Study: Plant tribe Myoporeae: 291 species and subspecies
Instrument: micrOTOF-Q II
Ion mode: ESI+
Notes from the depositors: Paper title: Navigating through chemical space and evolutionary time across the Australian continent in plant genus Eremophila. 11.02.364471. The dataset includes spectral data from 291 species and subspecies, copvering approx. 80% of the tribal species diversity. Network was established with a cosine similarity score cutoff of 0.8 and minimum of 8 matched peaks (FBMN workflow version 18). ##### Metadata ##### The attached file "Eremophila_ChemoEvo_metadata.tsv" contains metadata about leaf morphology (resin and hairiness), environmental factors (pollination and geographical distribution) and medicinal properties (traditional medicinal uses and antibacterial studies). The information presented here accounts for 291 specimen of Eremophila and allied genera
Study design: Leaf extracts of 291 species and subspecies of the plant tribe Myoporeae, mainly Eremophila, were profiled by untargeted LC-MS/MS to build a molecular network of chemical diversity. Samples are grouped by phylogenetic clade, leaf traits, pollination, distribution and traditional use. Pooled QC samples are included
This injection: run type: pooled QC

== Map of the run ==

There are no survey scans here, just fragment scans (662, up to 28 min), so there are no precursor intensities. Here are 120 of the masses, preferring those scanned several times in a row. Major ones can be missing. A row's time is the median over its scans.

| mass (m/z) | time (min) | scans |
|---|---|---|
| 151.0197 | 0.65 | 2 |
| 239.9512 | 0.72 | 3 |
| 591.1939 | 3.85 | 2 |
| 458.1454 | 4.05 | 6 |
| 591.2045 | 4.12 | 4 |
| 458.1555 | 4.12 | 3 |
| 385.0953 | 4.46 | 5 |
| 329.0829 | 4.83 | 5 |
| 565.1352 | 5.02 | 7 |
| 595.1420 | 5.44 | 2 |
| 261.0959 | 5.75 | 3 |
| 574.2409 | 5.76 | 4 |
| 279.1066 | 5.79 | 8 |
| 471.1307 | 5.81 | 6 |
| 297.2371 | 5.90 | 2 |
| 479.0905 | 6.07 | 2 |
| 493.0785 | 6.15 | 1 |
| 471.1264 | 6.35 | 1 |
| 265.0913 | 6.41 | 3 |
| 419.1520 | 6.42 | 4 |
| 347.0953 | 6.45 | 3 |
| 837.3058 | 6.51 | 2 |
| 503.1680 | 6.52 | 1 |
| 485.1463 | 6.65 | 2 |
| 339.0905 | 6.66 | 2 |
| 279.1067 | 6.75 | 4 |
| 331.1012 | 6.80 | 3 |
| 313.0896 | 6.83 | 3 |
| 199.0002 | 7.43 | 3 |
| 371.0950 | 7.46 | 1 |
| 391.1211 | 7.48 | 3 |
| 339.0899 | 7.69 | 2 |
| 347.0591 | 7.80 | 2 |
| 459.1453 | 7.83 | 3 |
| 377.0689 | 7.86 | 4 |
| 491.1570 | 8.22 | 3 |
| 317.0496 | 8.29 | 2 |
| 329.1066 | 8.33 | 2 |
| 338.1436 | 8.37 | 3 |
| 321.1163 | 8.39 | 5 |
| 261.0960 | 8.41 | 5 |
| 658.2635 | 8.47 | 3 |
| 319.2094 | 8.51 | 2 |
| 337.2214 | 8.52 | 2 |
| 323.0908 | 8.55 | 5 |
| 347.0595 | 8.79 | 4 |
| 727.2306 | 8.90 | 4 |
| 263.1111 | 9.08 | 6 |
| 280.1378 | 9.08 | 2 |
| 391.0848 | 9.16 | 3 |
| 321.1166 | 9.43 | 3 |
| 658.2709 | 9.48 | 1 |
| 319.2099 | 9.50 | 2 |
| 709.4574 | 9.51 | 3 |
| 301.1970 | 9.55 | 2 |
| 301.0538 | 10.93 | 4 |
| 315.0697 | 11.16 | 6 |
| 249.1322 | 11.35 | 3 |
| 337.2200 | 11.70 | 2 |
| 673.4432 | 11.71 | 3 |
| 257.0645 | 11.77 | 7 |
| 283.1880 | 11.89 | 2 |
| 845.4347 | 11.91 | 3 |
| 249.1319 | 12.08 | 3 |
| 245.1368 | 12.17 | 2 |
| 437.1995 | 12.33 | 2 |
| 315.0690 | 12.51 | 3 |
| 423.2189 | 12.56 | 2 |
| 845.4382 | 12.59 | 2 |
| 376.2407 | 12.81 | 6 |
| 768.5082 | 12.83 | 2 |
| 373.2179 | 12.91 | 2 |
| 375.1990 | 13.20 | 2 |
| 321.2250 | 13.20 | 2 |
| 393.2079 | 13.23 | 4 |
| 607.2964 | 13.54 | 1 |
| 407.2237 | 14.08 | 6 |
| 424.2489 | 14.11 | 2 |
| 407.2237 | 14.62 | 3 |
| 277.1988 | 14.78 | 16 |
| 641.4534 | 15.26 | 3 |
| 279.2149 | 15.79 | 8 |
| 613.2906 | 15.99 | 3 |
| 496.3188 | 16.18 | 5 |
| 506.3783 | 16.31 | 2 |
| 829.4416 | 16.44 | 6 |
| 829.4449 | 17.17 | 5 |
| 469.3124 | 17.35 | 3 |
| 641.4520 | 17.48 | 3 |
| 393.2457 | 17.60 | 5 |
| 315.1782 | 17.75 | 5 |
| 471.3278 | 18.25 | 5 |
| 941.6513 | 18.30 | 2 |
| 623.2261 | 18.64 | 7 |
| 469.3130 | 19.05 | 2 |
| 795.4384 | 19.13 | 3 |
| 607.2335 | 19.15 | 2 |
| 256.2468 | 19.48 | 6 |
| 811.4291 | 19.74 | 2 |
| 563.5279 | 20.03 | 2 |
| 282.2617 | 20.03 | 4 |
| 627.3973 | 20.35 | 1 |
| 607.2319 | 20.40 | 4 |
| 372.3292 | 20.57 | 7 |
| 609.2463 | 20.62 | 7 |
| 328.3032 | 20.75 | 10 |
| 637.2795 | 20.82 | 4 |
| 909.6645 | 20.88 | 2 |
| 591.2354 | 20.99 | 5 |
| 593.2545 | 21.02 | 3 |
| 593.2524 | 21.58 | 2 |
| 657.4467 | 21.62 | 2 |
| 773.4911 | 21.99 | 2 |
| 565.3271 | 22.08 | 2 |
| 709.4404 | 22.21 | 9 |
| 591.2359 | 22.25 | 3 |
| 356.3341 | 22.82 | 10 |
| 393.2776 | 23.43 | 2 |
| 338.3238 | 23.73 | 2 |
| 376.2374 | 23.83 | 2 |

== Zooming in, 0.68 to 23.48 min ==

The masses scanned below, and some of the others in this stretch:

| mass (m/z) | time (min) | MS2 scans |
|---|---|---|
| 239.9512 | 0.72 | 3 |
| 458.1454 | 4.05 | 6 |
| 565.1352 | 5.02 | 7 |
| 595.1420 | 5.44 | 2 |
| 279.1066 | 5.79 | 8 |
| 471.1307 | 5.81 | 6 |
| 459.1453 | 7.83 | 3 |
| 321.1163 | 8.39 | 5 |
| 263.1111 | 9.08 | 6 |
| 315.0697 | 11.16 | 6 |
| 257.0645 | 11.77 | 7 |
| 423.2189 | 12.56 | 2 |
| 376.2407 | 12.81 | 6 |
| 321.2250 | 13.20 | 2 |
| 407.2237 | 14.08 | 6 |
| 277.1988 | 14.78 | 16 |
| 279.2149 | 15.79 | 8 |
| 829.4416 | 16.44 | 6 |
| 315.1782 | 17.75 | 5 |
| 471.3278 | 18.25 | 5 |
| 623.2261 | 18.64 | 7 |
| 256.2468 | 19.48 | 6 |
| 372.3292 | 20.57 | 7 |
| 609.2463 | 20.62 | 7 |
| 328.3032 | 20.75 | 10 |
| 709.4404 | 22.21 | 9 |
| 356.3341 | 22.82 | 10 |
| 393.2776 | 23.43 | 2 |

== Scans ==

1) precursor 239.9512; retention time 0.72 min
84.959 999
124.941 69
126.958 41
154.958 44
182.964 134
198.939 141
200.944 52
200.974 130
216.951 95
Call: Likely inorganic or metal-containing ion. (p = 0.80)

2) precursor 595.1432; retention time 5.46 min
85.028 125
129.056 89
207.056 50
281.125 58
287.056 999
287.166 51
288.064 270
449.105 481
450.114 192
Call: Likely formula C30H26O13 ([M+H]+, ion C30H27O13+). (p = 0.72).
Candidates for C30H26O13 [M+H]+, with the chance of each: Tiliroside, O=C(C=Cc1ccc(O)cc1)OCC1OC(Oc2c(-c3ccc(O)cc3)oc3cc(O)cc(O)c3c2=O)C(O)C(O)C1O (0.10) | buddlenoid A, O=C(C=Cc1ccc(O)cc1)OCC1OC(Oc2cc(O)c3c(=O)c(O)c(-c4ccc(O)cc4)oc3c2)C(O)C(O)C1O (0.05) | O=C(C=Cc1ccc(O)cc1)OCC1OC(Oc2cc3c(O)cc(=O)cc-3oc2-c2ccc(O)c(O)c2)C(O)C(O)C1O (0.04) | 7-O-(4-Hydroxycinnamoyl) astragalin, O=C(C=Cc1ccc(O)cc1)Oc1cc(O)c2c(=O)c(OC3OC(CO)C(O)C(O)C3O)c(-c3ccc(O)cc3)oc2c1 (0.03) | not listed (0.78)
Peak assignments: 85.028 C4H5O2+ | 129.056 C6H9O3+ | 287.056 C15H11O6+

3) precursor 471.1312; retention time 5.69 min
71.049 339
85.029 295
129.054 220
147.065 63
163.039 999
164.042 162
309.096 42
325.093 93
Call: Likely metal adduct ion. (p = 0.58)

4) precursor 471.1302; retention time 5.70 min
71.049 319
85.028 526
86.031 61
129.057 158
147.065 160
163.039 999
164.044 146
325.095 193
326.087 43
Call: Likely metal adduct ion. (p = 0.58)

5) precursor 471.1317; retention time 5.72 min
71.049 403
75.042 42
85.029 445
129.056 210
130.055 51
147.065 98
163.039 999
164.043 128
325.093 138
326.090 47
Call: Likely metal adduct ion. (p = 0.58)

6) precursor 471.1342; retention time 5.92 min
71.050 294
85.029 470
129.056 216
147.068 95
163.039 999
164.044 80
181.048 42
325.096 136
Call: Likely metal adduct ion. (p = 0.58)

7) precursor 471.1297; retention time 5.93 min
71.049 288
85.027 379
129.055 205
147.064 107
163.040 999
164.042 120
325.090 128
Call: Likely metal adduct ion. (p = 0.58)

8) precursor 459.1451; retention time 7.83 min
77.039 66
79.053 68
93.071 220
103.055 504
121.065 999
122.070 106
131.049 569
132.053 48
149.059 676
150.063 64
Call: Ion formula probably C20H27O12+. (p = 0.51).
Peak assignments: 77.039 C6H5+ | 79.053 C6H7+ | 93.071 C7H9+ | 103.055 C8H7+ | 121.065 C8H9O+ | 131.049 C9H7O+ | 149.059 C9H9O2+

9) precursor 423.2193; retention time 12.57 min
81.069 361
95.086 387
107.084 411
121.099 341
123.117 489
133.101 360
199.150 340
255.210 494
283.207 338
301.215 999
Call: Ion formula probably C23H35O5S+. This ion alone may not settle the call. (p = 0.69).
Peak assignments: 81.069 C6H9+ | 95.086 C7H11+ | 107.084 C8H11+ | 121.099 C9H13+ | 123.117 C9H15+ | 133.101 C10H13+ | 255.210 C19H27+ | 301.215 C20H29O2+

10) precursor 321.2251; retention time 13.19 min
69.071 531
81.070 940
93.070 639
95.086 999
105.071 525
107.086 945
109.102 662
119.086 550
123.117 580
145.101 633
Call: Ion formula probably C16H33O6+. This spectrum alone may not be enough to confirm it. (p = 0.54).
Peak assignments: 69.071 C5H9+ | 81.070 C6H9+ | 93.070 C7H9+ | 95.086 C7H11+ | 105.071 C8H9+ | 107.086 C8H11+ | 109.102 C8H13+ | 119.086 C9H11+ | 123.117 C9H15+ | 145.101 C11H13+

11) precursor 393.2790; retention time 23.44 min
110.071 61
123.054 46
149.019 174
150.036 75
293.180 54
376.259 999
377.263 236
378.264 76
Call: Ion formula probably C21H37N4O3+. (p = 0.64).
Candidates for C21H33N3O3 [M+NH4]+, with the chance of each: CC(C)(C)C(=O)Nc1cc(NC(=O)C(C)(C)C)cc(NC(=O)C(C)(C)C)c1 (0.25) | not listed (0.75)
Peak assignments: 110.071 C5H8N3+ | 123.054 C6H7N2O+ | 376.259 C21H34N3O3+ loss of NH3

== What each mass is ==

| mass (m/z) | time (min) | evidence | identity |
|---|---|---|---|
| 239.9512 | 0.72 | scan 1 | probably an inorganic or metal-containing ion |
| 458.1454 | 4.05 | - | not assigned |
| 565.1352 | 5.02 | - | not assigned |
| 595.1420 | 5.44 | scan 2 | probably C30H26O13 [M+H]+ |
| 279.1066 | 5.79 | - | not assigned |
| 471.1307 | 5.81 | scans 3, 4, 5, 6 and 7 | probably a metal adduct ion |
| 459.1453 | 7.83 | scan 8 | tentatively C20H27O12+ |
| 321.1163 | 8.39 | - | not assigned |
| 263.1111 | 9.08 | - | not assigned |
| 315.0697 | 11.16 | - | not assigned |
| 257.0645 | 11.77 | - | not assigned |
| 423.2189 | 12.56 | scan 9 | tentatively C23H35O5S+ |
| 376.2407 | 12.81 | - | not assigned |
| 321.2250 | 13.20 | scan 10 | tentatively C16H33O6+ |
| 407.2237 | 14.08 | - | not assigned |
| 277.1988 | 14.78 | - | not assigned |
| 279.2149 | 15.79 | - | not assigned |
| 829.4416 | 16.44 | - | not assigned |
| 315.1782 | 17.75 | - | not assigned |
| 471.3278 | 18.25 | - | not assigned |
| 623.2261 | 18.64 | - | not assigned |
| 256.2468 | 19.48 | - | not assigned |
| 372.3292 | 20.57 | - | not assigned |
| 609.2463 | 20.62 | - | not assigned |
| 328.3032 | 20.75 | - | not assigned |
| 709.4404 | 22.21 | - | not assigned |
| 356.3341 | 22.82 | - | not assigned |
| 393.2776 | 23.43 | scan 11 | tentatively C21H37N4O3+ |